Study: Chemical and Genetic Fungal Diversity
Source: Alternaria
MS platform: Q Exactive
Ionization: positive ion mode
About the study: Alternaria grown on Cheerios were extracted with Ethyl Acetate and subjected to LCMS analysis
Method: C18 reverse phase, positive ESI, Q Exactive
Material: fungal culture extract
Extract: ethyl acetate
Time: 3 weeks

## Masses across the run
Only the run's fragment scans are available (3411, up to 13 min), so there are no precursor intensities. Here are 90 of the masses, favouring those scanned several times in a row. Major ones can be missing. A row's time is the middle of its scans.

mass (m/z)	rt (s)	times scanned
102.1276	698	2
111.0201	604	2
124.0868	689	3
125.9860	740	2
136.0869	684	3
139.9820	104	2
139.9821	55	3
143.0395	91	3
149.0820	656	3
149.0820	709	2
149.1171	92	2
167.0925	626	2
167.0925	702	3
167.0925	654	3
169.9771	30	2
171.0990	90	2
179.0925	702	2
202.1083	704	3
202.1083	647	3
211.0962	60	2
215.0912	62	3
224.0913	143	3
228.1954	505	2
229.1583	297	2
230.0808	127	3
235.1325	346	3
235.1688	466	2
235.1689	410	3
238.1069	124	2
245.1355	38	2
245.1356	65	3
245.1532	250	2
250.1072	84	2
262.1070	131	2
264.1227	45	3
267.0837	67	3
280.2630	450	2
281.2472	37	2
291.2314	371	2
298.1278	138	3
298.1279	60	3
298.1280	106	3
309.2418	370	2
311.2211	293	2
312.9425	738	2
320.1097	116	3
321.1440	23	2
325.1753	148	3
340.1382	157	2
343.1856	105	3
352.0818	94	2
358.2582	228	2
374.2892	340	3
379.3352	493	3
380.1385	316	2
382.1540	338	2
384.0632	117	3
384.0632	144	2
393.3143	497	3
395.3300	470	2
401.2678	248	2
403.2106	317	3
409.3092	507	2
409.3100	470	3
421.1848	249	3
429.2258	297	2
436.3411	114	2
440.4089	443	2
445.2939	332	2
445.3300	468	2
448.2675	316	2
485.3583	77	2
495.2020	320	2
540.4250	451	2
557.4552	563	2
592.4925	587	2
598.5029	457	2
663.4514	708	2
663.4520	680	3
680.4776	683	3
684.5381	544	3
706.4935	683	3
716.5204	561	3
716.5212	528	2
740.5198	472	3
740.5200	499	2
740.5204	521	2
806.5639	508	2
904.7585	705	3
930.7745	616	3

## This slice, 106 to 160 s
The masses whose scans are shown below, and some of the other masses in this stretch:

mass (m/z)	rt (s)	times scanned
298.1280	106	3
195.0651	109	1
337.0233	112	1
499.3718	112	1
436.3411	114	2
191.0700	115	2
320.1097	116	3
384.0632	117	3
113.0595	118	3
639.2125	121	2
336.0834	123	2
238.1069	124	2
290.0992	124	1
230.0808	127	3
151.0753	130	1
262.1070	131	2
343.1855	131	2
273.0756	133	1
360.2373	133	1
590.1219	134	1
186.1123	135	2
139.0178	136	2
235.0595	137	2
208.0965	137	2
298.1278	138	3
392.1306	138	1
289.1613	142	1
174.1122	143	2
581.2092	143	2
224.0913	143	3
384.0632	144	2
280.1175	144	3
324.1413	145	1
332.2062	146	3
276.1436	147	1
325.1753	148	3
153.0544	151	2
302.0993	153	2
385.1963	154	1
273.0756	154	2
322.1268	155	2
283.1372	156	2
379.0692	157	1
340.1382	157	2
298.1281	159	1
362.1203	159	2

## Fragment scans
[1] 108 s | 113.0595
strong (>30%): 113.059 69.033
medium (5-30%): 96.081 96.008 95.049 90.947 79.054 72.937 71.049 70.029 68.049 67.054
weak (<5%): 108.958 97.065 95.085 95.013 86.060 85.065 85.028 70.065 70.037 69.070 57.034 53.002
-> Ion formula C6H9O2+; adduct and structure open.
Fragment ions:
67.054 = C5H7+ (loss of CH2O2)
69.033 = C4H5O+ (loss of C2H4O)
69.070 = C5H9+ (loss of CO2)
71.049 = C4H7O+ (loss of C2H2O)
85.065 = C5H9O+ (loss of CO)
95.049 = C6H7O+ (loss of H2O)
113.059 = C6H9O2+ precursor
Chance of each structure for C6H10O3 [M+H-H2O]+:
0.14 (Hydroxyethyl)methacrylate, C=C(C)C(=O)OCCO
0.86 other

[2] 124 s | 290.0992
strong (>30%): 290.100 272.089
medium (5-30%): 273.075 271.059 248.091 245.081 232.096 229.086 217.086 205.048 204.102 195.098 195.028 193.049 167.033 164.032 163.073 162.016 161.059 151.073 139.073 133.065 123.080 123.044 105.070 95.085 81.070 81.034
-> C13H17NNaO5+; most likely C13H17NO5 as [M+Na]+. No structure assigned.
Fragment ions:
81.034 = C5H5O+
81.070 = C6H9+
95.085 = C7H11+
105.070 = C8H9+
123.044 = C7H7O2+
123.080 = C8H11O+
133.065 = C9H9O+
139.073 = C6H12NaO2+
151.073 = C7H12NaO2+
161.059 = C10H9O2+
162.016 = C6H5NNaO3+
163.073 = C8H12NaO2+
164.032 = C6H7NNaO3+
167.033 = C8H7O4+
193.049 = C10H9O4+ (loss of C3H8NNaO)
195.028 = C9H7O5+ (loss of C4H10NNa)
204.102 = C12H14NO2+ (loss of CH3NaO3)
205.048 = C11H9O4+
217.086 = C13H13O3+
232.096 = C13H14NO3+
248.091 = C13H14NO4+
272.089 = C13H15NNaO4+ (loss of H2O)
290.100 = C13H17NNaO5+ precursor

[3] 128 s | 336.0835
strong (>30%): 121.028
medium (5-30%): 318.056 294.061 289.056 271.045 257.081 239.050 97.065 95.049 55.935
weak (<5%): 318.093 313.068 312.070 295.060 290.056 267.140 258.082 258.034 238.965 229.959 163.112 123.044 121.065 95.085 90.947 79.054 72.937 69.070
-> C14H19KNO6+; most likely C14H19NO6 as [M+K]+. No structure assigned. Another ion of the same compound would help confirm this.
Fragment ions:
95.049 = C6H7O+
95.085 = C7H11+
97.065 = C6H9O+
121.028 = C7H5O2+

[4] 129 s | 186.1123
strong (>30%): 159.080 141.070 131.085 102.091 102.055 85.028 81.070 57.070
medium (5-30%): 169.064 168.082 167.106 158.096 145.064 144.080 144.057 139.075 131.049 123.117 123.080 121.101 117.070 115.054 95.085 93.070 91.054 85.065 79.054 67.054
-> C9H16NO3+; most likely C9H15NO3 as [M+H]+. No structure assigned.
Fragment ions:
57.070 = C4H9+
67.054 = C5H7+
79.054 = C6H7+
81.070 = C6H9+
85.028 = C4H5O2+
85.065 = C5H9O+
91.054 = C7H7+
93.070 = C7H9+ (loss of C2H7NO3)
95.085 = C7H11+ (loss of C2H5NO3)
102.055 = C4H8NO2+ (loss of C5H8O)
102.091 = C5H12NO+ (loss of C4H4O2)
115.054 = C9H7+
123.080 = C8H11O+ (loss of CH5NO2)
139.075 = C8H11O2+ (loss of CH5NO)
Chance of each structure for C9H15NO3 [M+H]+:
0.07 CC(=O)CC(=O)NC(=O)CC(C)C (in silico)
0.06 2-methyl-N-(3-oxobutanoyl)butanamide, CCC(C)C(=O)NC(=O)CC(C)=O
0.04 N-(3-oxobutanoyl)pentanamide, CCCCC(=O)NC(=O)CC(C)=O
0.83 other

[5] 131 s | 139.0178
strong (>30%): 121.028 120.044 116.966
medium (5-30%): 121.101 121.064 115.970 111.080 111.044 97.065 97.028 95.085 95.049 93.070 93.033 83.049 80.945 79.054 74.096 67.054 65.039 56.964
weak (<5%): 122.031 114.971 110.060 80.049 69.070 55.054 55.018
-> By mass alone: 65.039 C5H5+.

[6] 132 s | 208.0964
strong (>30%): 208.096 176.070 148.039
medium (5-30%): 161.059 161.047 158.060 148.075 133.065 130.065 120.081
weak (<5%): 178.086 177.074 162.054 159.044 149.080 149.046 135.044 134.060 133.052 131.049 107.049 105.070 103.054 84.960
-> C11H14NO3+; most likely C11H13NO3 as [M+H]+. No structure assigned.
Fragment ions:
103.054 = C8H7+
107.049 = C7H7O+
120.081 = C8H10N+ (loss of C3H4O3)
130.065 = C9H8N+ (loss of C2H6O3)
131.049 = C9H7O+ (loss of C2H7NO2)
133.065 = C9H9O+ (loss of C2H5NO2)
134.060 = C8H8NO+ (loss of C3H6O2)
135.044 = C8H7O2+ (loss of C3H7NO)
148.039 = C8H6NO2+ (loss of C3H8O)
148.075 = C9H10NO+ (loss of C2H4O2)
158.060 = C10H8NO+
159.044 = C10H7O2+
161.059 = C10H9O2+ (loss of CH5NO)
176.070 = C10H10NO2+ (loss of CH4O)
178.086 = C10H12NO2+ (loss of CH2O)
208.096 = C11H14NO3+ precursor

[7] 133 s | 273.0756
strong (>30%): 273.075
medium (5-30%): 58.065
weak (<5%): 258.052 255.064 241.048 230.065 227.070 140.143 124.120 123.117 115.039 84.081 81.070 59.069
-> Tentative composition C15H13O5+.

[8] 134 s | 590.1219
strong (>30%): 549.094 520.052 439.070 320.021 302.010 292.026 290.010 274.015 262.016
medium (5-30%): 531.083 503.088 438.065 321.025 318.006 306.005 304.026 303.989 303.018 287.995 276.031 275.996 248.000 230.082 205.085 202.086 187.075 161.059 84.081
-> By mass alone: 84.081 C5H10N+.

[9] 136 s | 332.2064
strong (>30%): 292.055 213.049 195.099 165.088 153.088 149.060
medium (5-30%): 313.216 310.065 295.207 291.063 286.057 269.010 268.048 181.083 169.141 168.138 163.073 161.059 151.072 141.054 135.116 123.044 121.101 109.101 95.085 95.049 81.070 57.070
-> Tentative composition C16H30NO6+. A better scan would help confirm this. Some main peaks are unassigned, so the spectrum may be mixed.

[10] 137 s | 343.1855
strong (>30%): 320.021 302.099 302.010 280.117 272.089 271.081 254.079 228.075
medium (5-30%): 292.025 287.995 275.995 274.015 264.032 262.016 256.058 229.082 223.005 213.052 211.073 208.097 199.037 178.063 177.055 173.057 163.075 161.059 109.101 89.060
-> Probably not a sample metabolite as such: calcium adduct ion, CaC10H31N4O6+.

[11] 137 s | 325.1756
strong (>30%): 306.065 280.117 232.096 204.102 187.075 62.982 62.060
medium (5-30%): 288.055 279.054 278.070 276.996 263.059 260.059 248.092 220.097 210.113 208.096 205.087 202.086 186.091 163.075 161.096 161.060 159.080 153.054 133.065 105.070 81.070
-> Probably not a sample metabolite as such: calcium adduct ion, CaC10H29N4O5+.

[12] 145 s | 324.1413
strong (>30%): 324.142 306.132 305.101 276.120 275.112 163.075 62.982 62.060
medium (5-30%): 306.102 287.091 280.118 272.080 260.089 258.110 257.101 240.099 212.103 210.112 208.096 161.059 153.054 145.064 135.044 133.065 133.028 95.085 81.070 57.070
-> Ion formula C14H23NNaO6+; adduct and structure open. Another ion of the same compound would help confirm this.
Fragment ions:
57.070 = C4H9+
62.060 = C2H8NO+
81.070 = C6H9+
95.085 = C7H11+
133.028 = C8H5O2+
133.065 = C9H9O+
135.044 = C8H7O2+
145.064 = C10H9O+
153.054 = C8H9O3+
161.059 = C10H9O2+
163.075 = C10H11O2+
208.096 = C11H14NO3+
210.112 = C11H16NO3+
257.101 = C12H17O6+ (loss of C2H6NNa)
276.120 = C13H19NNaO4+ (loss of CH4O2)
324.142 = C14H23NNaO6+ precursor

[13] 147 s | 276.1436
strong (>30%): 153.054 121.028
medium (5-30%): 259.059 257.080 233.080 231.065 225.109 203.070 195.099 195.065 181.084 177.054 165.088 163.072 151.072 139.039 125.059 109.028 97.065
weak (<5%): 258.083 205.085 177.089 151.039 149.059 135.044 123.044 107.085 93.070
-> C12H22NO6+; most likely C12H18O6 as [M+NH4]+. No structure assigned. Some main peaks are unassigned, so the spectrum may be mixed.

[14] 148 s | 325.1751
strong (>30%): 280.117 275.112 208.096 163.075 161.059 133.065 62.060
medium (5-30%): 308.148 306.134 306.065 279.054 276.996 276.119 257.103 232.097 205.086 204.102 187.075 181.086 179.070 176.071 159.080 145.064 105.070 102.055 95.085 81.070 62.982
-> Probably not a sample metabolite as such: calcium adduct ion, CaC10H29N4O5+.

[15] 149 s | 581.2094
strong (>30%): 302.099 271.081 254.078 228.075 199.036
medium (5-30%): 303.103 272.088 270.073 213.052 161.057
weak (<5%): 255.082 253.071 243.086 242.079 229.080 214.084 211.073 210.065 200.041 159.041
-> Tentative composition C28H34N2NaO10+. Another ion of the same compound would help confirm this.
Fragment ions:
161.057 = C8H10NaO2+
199.036 = C10H8NaO3+
213.052 = C11H10NaO3+
228.075 = C12H13NaO3+•
254.078 = C13H13NNaO3+
270.073 = C13H13NNaO4+
271.081 = C12H15O7+
272.088 = C13H15NNaO4+
302.099 = C14H17NNaO5+

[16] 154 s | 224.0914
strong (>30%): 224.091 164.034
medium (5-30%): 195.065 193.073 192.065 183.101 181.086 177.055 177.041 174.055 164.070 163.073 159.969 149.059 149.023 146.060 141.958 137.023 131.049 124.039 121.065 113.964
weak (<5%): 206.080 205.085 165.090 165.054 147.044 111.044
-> Ion formula C11H14NO4+; adduct and structure open.
Fragment ions:
111.044 = C6H7O2+
121.065 = C8H9O+
124.039 = C6H6NO2+
131.049 = C9H7O+ (loss of C2H7NO3)
137.023 = C7H5O3+ (loss of C4H9NO)
146.060 = C9H8NO+ (loss of C2H6O3)
147.044 = C9H7O2+ (loss of C2H7NO2)
149.023 = C8H5O3+ (loss of C3H9NO)
149.059 = C9H9O2+ (loss of C2H5NO2)
164.034 = C8H6NO3+ (loss of C3H8O)
164.070 = C9H10NO2+ (loss of C2H4O2)
165.054 = C9H9O3+ (loss of C2H5NO)
165.090 = C10H13O2+ (loss of CHNO2)
174.055 = C10H8NO2+
177.041 = C9H7NO3+•
177.055 = C10H9O3+ (loss of CH5NO)
181.086 = C10H13O3+ (loss of HNCO)
192.065 = C10H10NO3+ (loss of CH4O)
193.073 = C10H11NO3+•
195.065 = C10H11O4+ (loss of CH3N)
224.091 = C11H14NO4+ precursor

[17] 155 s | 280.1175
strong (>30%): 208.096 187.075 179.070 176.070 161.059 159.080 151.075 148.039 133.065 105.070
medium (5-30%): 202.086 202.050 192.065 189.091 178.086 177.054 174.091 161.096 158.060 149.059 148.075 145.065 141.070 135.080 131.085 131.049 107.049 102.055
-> Ion formula C14H18NO5+; adduct and structure open.
Fragment ions:
102.055 = C4H8NO2+
105.070 = C8H9+
107.049 = C7H7O+
131.049 = C9H7O+
131.085 = C10H11+
133.065 = C9H9O+
135.080 = C9H11O+
141.070 = C11H9+
145.065 = C10H9O+
148.039 = C8H6NO2+
148.075 = C9H10NO+
149.059 = C9H9O2+
151.075 = C9H11O2+
158.060 = C10H8NO+
159.080 = C11H11O+
161.059 = C10H9O2+
161.096 = C11H13O+
174.091 = C11H12NO+
176.070 = C10H10NO2+
177.054 = C10H9O3+
178.086 = C10H12NO2+
179.070 = C10H11O3+
187.075 = C12H11O2+ (loss of C2H7NO3)
189.091 = C12H13O2+ (loss of C2H5NO3)
192.065 = C10H10NO3+ (loss of C4H8O2)
202.050 = C11H8NO3+
202.086 = C12H12NO2+ (loss of C2H6O3)
208.096 = C11H14NO3+ (loss of C3H4O2)

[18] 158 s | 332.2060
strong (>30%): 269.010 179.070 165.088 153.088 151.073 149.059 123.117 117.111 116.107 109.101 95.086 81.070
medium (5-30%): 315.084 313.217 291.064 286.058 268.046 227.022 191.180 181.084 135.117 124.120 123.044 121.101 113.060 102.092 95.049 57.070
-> Tentative composition C16H30NO6+.
Fragment ions:
57.070 = C4H9+
81.070 = C6H9+
95.049 = C6H7O+
95.086 = C7H11+
109.101 = C8H13+
113.060 = C6H9O2+
123.044 = C7H7O2+
123.117 = C9H15+
135.117 = C10H15+
149.059 = C9H9O2+
179.070 = C10H11O3+
191.180 = C14H23+

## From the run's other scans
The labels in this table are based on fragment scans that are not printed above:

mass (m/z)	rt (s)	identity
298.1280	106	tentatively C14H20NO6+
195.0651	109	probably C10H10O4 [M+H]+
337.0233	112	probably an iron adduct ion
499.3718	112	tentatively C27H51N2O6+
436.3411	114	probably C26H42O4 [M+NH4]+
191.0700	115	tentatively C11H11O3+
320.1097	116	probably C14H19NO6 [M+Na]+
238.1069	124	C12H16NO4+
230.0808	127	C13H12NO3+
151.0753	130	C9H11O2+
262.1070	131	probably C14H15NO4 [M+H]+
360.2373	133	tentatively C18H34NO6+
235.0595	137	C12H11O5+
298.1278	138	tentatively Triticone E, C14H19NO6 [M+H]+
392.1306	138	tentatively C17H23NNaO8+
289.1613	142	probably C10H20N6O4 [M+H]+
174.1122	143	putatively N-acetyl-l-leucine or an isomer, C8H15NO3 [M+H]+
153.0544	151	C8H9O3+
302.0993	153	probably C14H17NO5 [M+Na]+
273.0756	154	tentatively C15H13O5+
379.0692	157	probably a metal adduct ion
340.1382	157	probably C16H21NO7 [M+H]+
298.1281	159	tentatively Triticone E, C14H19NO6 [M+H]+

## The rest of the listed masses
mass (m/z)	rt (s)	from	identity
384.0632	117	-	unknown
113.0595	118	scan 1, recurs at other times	C6H9O2+ (perhaps background, or a peak's tail)
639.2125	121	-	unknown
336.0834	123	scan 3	probably C14H19NO6 [M+K]+
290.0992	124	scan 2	probably C13H17NO5 [M+Na]+
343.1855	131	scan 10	probably a calcium adduct ion
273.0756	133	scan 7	tentatively C15H13O5+
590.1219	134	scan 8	unknown
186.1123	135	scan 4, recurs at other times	probably C9H15NO3 [M+H]+ (perhaps background, or a peak's tail)
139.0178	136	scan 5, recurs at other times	unknown (perhaps background, or a peak's tail)
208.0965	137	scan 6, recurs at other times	probably C11H13NO3 [M+H]+ (perhaps background, or a peak's tail)
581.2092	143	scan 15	tentatively C28H34N2NaO10+
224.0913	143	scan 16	C11H14NO4+
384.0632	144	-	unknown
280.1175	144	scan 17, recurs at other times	C14H18NO5+ (perhaps background, or a peak's tail)
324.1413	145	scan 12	probably C14H23NNaO6+
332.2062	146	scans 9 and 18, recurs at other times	tentatively C16H30NO6+ (the spectrum may be mixed) (perhaps background, or a peak's tail)
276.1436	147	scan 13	probably C12H18O6 [M+NH4]+ (the spectrum may be mixed)
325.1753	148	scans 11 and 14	probably a calcium adduct ion
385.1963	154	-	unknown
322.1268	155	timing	probably [M+H-H2O]+ of the molecule that gives 340.1382 (C16H21NO7)
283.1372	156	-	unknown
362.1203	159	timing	probably [M+Na]+ of the molecule that gives 340.1382 (C16H21NO7)

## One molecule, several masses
- At 157 s, 3 masses probably come from one molecule, C16H21NO7: 340.1382 [M+H]+, 362.1203 [M+Na]+ and 322.1268 [M+H-H2O]+.